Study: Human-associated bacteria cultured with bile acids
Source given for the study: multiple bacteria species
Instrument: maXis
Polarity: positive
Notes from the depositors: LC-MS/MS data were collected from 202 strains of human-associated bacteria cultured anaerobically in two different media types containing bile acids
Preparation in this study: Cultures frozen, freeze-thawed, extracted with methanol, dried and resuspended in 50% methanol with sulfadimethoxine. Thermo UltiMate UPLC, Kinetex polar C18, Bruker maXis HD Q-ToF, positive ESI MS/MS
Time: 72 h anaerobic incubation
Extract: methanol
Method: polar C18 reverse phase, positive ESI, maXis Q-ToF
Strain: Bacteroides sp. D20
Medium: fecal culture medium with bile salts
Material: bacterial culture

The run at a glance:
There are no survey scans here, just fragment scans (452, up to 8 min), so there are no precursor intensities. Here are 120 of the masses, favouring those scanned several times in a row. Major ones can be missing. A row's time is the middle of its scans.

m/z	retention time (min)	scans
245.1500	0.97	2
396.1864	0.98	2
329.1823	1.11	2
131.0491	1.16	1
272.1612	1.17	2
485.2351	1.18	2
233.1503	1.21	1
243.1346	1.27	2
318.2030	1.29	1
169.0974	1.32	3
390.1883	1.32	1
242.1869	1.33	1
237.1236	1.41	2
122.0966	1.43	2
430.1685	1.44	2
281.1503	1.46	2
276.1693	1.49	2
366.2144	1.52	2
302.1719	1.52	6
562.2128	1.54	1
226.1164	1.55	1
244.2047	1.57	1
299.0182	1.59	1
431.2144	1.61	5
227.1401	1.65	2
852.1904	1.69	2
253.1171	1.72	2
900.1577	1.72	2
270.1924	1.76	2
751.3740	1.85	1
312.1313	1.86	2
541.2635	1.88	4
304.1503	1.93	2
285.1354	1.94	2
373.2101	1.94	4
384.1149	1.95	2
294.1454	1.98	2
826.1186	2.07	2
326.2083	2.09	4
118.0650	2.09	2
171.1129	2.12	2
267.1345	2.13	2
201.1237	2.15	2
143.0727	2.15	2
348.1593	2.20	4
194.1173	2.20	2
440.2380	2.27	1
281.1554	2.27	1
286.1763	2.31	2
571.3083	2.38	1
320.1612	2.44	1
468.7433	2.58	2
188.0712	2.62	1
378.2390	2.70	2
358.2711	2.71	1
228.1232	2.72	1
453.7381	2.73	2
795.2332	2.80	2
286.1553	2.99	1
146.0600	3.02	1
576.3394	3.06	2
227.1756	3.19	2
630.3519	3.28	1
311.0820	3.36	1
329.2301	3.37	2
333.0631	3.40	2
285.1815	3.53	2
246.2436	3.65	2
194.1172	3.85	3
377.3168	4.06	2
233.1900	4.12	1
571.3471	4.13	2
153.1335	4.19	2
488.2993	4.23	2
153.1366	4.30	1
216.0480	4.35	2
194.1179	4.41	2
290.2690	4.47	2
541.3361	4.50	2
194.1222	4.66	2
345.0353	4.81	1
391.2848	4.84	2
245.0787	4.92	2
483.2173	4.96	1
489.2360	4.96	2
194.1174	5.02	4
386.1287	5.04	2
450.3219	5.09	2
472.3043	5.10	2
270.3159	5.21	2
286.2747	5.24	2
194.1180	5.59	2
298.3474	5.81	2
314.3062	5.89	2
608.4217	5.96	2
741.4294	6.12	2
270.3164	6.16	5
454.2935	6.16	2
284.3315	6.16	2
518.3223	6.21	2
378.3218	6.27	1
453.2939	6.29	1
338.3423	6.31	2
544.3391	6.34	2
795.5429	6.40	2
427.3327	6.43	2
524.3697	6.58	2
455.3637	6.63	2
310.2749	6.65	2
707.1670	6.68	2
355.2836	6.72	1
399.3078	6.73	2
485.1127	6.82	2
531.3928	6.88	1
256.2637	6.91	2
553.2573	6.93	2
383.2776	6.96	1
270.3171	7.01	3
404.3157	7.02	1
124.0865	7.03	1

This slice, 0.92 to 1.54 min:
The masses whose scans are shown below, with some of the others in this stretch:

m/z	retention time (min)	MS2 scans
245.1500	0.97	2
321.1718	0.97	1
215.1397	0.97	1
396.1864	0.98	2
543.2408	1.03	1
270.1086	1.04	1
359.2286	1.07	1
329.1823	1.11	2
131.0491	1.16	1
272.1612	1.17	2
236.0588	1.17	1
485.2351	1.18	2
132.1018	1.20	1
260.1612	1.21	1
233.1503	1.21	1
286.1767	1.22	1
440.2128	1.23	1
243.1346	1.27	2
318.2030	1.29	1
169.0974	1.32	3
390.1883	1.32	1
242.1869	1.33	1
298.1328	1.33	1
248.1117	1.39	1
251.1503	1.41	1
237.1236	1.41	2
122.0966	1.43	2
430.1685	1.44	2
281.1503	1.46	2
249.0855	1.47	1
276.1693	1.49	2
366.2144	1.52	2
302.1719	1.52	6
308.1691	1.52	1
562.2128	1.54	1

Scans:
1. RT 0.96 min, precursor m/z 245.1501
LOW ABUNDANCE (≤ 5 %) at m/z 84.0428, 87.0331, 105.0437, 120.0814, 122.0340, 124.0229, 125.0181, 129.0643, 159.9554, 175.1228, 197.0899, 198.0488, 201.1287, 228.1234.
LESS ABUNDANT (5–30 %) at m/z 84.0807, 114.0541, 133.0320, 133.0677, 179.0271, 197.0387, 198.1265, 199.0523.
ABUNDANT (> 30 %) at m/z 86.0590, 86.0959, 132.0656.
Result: Ion C11H21N2O4+, likely [M+H]+ of C11H20N2O4; structure open. Likely class: Carboxylic acids and derivatives. This scan alone may not settle the call.
Fragment ions: 84.0807 C5H10N+; 86.0590 C4H8NO+; 86.0959 C5H12N+; 114.0541 C5H8NO2+; 132.0656 C5H10NO3+
Ranked candidates for C11H20N2O4 [M+H]+: CC(C)CC(N)C(=O)N1CC(O)CC1C(=O)O (20%); isoleucyl-hydroxyproline, CCC(C)C(N)C(=O)N1CC(O)CC1C(=O)O (17%); CCC(C)C(N)C(=O)N1CCC(O)C1C(=O)O (3%); something else (60%)

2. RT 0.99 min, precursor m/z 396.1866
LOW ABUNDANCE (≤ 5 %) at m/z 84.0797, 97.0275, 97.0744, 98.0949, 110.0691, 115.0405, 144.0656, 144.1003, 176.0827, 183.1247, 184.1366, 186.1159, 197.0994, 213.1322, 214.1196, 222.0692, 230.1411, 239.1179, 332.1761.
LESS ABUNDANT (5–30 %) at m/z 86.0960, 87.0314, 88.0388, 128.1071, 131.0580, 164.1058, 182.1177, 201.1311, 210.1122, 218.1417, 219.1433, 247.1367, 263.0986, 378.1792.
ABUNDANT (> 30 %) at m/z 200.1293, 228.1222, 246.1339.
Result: Ion C16H30NO10+, likely [M+H]+ of C16H29NO10; structure open.
Fragment ions: 86.0960 C5H12N+; 88.0388 C3H6NO2+; 97.0275 C5H5O2+; 128.1071 C7H14NO+; 164.1058 C10H14NO+; 182.1177 C10H16NO2+; 200.1293 C10H18NO3+; 210.1122 C11H16NO3+; 228.1222 C11H18NO4+; 246.1339 C11H20NO5+

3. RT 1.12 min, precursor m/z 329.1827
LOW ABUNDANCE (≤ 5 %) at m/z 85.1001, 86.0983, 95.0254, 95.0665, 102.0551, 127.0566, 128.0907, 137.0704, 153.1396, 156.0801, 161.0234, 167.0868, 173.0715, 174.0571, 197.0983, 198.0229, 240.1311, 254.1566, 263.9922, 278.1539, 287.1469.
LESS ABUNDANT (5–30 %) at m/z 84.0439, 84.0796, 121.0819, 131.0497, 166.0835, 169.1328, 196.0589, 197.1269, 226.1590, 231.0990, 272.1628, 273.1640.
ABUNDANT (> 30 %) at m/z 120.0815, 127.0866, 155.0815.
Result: Ion C14H25N4O5+, likely [M+H]+ of C14H24N4O5; structure open. This scan alone may not settle the call.
Fragment ions: 84.0439 C4H6NO+; 84.0796 C5H10N+; 120.0815 C8H10N+; 127.0866 C6H11N2O+; 131.0497 C9H7O+; 137.0704 C7H9N2O+; 155.0815 C7H11N2O2+; 156.0801 C11H10N+; 169.1328 C9H17N2O+; 197.1269 C10H17N2O2+; 231.0990 C9H15N2O5+

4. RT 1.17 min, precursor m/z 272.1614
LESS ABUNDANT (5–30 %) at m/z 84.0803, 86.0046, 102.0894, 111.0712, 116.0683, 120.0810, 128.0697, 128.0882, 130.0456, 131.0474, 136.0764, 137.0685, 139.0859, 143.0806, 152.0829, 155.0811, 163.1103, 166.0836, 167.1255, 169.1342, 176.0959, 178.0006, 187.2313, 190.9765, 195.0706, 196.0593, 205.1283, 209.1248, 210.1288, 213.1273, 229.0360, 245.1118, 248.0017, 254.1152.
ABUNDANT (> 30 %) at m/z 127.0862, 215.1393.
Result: Tentative composition C12H22N3O4+. This scan alone may not settle the call.
Fragment ions: 84.0803 C5H10N+; 120.0810 C8H10N+; 127.0862 C6H11N2O+; 128.0697 C6H10NO2+; 136.0764 C8H10NO+; 139.0859 C7H11N2O+; 143.0806 C6H11N2O2+; 152.0829 C9H12O2+•; 155.0811 C7H11N2O2+; 169.1342 C9H17N2O+; 215.1393 C10H19N2O3+
Ranked candidates for C12H21N3O4 [M+H]+: Gly-Pro-Val, CC(C)C(NC(=O)C1CCCN1C(=O)CN)C(=O)O (18%); something else (82%)

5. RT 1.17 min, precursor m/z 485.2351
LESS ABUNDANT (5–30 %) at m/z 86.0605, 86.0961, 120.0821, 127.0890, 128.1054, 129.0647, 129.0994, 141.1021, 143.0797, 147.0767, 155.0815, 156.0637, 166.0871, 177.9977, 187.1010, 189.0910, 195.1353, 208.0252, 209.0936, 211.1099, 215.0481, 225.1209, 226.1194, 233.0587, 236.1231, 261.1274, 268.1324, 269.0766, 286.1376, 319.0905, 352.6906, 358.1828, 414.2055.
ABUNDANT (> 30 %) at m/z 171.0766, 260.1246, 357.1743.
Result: Tentative composition C20H33N6O8+. This scan alone may not settle the call.
Fragment ions: 86.0605 C4H8NO+; 86.0961 C5H12N+; 141.1021 C7H13N2O+; 147.0767 C5H11N2O3+; 155.0815 C7H11N2O2+; 166.0871 C9H12NO2+; 171.0766 C7H11N2O3+; 177.9977 C4H4NO7+; 189.0910 C12H13O2+; 195.1353 C8H15N6+; 211.1099 C13H13N3+•; 226.1194 C10H16N3O3+; 233.0587 C16H9O2+; 236.1231 C8H18N3O5+; 260.1246 C10H18N3O5+; 268.1324 C17H18NO2+; 269.0766 C11H13N2O6+; 319.0905 C10H15N4O8+

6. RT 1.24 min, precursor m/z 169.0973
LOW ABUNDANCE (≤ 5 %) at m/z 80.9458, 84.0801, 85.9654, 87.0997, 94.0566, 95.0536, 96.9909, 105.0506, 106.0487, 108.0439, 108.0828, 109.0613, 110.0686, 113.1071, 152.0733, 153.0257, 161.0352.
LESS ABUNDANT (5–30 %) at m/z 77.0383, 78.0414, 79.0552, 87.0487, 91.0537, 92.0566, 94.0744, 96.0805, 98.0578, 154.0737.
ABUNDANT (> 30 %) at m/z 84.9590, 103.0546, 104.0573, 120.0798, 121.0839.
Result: Tentative composition C8H13N2O2+.

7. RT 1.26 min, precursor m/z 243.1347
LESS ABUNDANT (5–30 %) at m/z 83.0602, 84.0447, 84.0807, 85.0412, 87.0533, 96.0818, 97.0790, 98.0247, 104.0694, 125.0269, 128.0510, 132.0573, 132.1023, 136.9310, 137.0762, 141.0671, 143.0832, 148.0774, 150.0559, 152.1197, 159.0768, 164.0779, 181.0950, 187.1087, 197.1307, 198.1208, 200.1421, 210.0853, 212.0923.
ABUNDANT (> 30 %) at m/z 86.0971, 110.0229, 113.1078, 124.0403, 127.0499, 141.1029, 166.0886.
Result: Tentative composition C11H19N2O4+.
Fragment ions: 83.0602 C4H7N2+; 84.0447 C4H6NO+; 84.0807 C5H10N+; 86.0971 C5H12N+; 96.0818 C6H10N+; 98.0247 C4H4NO2+; 104.0694 C4H10NO2+; 110.0229 C5H4NO2+; 113.1078 C6H13N2+; 124.0403 C6H6NO2+; 127.0499 C5H7N2O2+; 132.1023 C6H14NO2+; 141.1029 C7H13N2O+; 150.0559 C8H8NO2+; 159.0768 C6H11N2O3+; 187.1087 C8H15N2O3+; 212.0923 C10H14NO4+

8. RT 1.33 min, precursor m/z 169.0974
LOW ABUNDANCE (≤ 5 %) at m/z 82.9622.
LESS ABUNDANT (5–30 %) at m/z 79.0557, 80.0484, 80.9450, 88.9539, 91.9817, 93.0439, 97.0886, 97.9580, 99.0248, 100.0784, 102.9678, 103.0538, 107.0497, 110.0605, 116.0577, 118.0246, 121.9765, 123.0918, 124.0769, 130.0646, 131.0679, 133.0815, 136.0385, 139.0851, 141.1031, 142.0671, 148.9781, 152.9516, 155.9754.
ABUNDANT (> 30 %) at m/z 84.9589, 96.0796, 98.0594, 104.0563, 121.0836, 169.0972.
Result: Ion C8H13N2O2+, likely [M+H]+ of C8H12N2O2; structure open. Some main peaks are unassigned, so the spectrum may be mixed.

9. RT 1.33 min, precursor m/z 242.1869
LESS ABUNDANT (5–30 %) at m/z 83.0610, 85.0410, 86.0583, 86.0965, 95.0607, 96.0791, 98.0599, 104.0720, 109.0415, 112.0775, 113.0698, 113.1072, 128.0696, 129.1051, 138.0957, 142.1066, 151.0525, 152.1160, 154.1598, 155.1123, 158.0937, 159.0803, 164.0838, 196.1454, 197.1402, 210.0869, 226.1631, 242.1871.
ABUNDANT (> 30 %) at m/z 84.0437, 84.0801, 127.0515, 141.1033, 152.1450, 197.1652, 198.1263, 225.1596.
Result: Tentative composition C12H24N3O2+. This scan alone may not settle the call.

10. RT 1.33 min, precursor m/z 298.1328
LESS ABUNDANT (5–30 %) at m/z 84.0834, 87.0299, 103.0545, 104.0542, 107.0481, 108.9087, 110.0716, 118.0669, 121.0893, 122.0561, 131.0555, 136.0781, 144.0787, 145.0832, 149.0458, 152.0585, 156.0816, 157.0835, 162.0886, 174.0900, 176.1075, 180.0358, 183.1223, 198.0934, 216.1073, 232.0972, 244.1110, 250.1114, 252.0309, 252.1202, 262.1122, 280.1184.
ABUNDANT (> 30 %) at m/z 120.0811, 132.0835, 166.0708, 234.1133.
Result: Neutral losses: 2 H2O to 262.1122. Small ions: 156.0816 C11H10N+, 120.0811 C8H10N+, 103.0545 C8H7+. Commonly read as 120.0811 (phenylalanine immonium), though other structures fit.

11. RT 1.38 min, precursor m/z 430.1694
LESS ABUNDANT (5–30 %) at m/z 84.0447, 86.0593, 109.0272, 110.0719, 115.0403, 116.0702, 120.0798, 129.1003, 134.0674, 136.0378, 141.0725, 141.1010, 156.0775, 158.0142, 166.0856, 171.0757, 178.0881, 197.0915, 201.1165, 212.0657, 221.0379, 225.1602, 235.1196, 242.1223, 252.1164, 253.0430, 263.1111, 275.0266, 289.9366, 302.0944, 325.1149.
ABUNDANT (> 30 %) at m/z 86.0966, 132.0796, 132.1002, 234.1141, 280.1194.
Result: Ion C19H28NO10+, likely [M+H]+ of C19H27NO10; structure open. This scan alone may not settle the call.
Fragment ions: 84.0447 C4H6NO+; 86.0593 C4H8NO+; 86.0966 C5H12N+; 109.0272 C6H5O2+; 116.0702 C5H10NO2+; 120.0798 C8H10N+; 132.0796 C9H10N+; 166.0856 C9H12NO2+; 242.1223 C8H20NO7+; 263.1111 C11H19O7+; 275.0266 C9H9NO9+•; 280.1194 C14H18NO5+

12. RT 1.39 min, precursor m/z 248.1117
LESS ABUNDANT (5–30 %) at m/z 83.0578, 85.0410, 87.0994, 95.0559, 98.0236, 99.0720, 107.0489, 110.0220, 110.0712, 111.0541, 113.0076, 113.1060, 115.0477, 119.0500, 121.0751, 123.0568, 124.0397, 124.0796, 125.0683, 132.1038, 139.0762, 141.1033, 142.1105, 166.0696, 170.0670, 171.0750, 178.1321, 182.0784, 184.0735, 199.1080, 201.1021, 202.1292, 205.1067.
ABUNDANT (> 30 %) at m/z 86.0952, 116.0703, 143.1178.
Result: Neutral losses: C5H8O4 to 116.0703. Small ions: 141.1033 C7H13N2O+, 116.0703 C5H10NO2+, 98.0236 C4H4NO2+.

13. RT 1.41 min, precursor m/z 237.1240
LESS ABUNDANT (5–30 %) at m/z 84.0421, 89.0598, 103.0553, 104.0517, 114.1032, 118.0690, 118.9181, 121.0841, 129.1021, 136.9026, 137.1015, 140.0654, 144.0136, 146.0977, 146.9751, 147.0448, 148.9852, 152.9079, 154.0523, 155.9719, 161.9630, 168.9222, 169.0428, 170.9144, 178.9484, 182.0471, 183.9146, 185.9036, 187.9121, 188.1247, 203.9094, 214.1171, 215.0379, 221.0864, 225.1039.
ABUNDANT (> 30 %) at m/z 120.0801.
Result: Ion C12H17N2O3+, likely [M+H]+ of C12H16N2O3; structure open. Some main peaks are unassigned, so the spectrum may be mixed.

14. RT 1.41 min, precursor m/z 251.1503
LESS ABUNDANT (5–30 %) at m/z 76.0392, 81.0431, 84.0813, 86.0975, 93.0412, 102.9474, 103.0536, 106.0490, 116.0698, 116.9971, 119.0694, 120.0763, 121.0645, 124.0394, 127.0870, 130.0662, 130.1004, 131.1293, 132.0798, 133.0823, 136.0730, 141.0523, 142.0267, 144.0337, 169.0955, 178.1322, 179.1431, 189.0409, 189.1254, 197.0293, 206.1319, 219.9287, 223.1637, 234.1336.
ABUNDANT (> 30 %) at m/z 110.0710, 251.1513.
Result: Tentative composition C12H19N4O2+.
Fragment ions: 76.0392 C2H6NO2+; 84.0813 C5H10N+; 86.0975 C5H12N+; 103.0536 C8H7+; 110.0710 C5H8N3+; 116.0698 C5H10NO2+; 120.0763 C3H10N3O2+; 121.0645 C8H9O+; 124.0394 C6H6NO2+; 127.0870 C6H11N2O+; 130.0662 C9H8N+; 131.1293 C5H15N4+; 132.0798 C9H10N+; 251.1513 C12H19N4O2+ (precursor)
Ranked candidates for C12H18N4O2 [M+H]+: Cyclo(histidyl-leucyl), CC(C)CC1NC(=O)C(Cc2cnc[nH]2)NC1=O (39%); something else (61%)

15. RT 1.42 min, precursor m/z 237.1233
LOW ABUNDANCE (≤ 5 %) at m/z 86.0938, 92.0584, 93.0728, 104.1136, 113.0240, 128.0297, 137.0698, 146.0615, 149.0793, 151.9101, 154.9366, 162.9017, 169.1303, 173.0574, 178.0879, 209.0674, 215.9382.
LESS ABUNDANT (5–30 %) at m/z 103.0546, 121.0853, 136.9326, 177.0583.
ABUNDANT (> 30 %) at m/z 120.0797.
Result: Ion C12H17N2O3+, likely [M+H]+ of C12H16N2O3; structure open. Likely class: Carboxylic acids and derivatives.
Fragment ions: 103.0546 C8H7+; 120.0797 C8H10N+

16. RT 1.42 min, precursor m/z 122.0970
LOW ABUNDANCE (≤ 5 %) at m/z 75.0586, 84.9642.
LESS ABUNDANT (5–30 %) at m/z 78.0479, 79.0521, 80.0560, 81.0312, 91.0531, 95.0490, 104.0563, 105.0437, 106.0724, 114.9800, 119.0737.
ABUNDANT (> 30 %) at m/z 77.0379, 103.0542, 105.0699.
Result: Neutral losses: NH3 to 105.0699, C2H7N to 77.0379. Ranked ion formulas (unconfirmed): C8H12N+, score 0.80. If right, neutral C8H11N, [M+H]+. Under C8H12N+: peaks explained: 105.0699 C8H9+, 91.0531 C7H7+, 77.0379 C6H5+. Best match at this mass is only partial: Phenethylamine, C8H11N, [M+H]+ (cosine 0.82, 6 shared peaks).

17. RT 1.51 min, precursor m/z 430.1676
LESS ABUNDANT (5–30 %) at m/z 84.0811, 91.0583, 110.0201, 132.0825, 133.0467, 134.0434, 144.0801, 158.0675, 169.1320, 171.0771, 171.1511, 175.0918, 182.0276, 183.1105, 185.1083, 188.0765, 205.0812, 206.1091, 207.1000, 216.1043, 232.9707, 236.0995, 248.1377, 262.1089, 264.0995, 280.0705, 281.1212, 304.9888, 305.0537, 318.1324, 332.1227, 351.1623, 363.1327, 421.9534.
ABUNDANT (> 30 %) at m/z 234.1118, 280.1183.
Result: Ion C19H28NO10+, likely [M+H]+ of C19H27NO10; structure open. This scan alone may not settle the call.
Fragment ions: 84.0811 C5H10N+; 144.0801 C10H10N+; 207.1000 C12H15O3+; 234.1118 C13H16NO3+; 262.1089 C14H16NO4+; 264.0995 C14H16O5+•; 280.1183 C14H18NO5+; 318.1324 C17H20NO5+; 363.1327 C18H21NO7+•

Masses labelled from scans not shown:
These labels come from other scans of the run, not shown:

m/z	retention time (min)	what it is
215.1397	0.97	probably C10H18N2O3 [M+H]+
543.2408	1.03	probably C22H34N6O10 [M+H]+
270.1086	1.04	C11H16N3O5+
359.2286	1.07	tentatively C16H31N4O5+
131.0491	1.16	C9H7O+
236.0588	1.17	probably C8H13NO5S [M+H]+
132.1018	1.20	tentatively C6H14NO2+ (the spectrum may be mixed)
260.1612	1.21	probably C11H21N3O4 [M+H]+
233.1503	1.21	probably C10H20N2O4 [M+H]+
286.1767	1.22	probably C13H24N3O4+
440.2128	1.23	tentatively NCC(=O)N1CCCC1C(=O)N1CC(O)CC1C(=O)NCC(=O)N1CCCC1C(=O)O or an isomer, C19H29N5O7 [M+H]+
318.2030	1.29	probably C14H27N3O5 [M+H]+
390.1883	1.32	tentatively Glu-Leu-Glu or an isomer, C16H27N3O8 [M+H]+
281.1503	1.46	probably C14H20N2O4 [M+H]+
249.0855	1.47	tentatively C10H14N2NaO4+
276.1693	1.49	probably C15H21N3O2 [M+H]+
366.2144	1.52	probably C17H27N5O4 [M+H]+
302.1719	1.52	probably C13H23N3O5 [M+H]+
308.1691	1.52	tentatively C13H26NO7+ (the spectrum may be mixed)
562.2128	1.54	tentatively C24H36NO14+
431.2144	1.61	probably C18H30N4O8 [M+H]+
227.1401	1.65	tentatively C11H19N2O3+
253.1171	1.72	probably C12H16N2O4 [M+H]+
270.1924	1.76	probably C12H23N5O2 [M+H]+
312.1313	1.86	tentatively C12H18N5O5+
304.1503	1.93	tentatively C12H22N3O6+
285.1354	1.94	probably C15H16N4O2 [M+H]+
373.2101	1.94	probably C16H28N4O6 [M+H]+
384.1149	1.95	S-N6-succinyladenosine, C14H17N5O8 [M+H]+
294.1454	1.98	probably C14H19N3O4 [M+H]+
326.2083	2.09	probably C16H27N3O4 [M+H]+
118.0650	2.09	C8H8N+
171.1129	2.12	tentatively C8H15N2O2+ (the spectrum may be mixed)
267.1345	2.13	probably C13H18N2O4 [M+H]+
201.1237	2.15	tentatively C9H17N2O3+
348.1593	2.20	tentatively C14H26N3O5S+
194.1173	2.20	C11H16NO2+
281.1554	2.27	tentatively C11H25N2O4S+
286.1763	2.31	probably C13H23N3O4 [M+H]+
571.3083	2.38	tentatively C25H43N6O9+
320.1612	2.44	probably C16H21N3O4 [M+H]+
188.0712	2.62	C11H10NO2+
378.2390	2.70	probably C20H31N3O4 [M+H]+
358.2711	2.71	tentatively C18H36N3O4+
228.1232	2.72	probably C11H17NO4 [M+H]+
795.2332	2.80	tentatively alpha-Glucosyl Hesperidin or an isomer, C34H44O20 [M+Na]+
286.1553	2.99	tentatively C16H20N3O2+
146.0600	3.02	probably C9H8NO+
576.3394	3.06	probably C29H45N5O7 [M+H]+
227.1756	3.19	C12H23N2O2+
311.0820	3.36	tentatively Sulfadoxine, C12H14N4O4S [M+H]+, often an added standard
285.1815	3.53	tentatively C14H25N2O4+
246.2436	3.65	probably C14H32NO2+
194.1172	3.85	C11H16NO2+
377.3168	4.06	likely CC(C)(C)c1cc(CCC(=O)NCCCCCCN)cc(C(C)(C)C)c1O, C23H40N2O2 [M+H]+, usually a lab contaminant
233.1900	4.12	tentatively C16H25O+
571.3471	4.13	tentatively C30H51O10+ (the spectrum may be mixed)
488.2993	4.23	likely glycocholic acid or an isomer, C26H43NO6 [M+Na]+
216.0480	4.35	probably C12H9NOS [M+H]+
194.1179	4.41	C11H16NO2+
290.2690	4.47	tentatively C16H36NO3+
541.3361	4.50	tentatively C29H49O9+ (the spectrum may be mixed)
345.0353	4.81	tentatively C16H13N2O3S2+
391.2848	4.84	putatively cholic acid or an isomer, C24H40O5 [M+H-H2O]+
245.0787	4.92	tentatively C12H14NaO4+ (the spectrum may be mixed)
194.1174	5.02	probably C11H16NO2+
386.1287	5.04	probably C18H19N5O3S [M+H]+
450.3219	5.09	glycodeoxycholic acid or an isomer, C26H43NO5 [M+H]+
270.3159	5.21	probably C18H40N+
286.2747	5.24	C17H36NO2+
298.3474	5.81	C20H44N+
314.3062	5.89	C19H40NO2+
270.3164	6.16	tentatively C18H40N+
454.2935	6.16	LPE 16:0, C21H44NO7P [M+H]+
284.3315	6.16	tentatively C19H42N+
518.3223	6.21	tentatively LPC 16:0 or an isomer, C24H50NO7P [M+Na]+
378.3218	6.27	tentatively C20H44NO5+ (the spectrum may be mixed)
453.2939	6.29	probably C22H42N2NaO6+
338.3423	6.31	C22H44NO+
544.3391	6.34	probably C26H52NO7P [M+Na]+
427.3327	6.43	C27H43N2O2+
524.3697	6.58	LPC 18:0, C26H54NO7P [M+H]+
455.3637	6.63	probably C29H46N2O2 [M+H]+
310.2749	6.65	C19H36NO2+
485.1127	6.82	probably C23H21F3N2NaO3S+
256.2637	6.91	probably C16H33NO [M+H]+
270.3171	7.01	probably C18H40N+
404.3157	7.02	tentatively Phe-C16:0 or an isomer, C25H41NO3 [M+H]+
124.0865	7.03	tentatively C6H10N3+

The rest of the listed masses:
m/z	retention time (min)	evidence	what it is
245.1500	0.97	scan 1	probably C11H20N2O4 [M+H]+
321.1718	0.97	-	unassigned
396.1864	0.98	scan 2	probably C16H29NO10 [M+H]+
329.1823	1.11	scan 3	probably C14H24N4O5 [M+H]+
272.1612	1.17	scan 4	tentatively C12H22N3O4+
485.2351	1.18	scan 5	tentatively C20H33N6O8+
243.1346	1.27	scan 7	tentatively C11H19N2O4+
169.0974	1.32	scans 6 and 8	probably C8H12N2O2 [M+H]+ (the spectrum may be mixed)
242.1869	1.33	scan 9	tentatively C12H24N3O2+
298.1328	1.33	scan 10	unassigned
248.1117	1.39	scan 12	unassigned
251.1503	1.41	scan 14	tentatively C12H19N4O2+
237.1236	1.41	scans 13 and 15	probably C12H16N2O3 [M+H]+ (the spectrum may be mixed)
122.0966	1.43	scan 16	unassigned
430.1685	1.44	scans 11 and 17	probably C19H27NO10 [M+H]+
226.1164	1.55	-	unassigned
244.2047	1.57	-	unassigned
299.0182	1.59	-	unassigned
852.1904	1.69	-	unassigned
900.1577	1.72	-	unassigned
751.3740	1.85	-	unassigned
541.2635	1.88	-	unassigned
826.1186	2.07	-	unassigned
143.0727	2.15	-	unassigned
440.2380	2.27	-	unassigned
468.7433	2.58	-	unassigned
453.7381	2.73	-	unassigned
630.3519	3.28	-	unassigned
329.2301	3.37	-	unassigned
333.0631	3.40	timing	probably [M+Na]+ of the molecule that gives 311.0820 (tentatively Sulfadoxine), often an added standard
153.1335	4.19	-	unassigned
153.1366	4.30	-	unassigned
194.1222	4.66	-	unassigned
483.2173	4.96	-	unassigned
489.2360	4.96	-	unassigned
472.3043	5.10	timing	probably [M+Na]+ of the molecule that gives 450.3219 (glycodeoxycholic acid or an isomer)
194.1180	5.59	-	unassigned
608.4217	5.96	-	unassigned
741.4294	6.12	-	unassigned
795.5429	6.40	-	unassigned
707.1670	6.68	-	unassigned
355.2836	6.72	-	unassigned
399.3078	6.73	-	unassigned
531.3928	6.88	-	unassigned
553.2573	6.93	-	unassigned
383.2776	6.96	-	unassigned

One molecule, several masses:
- At 3.36 min, 2 masses probably come from one molecule, tentatively Sulfadoxine (C12H14N4O4S), often an added standard: 311.0820 [M+H]+ and 333.0631 [M+Na]+.
- At 5.09 min, 2 masses probably come from one molecule, glycodeoxycholic acid or an isomer (C26H43NO5): 450.3219 [M+H]+ and 472.3043 [M+Na]+.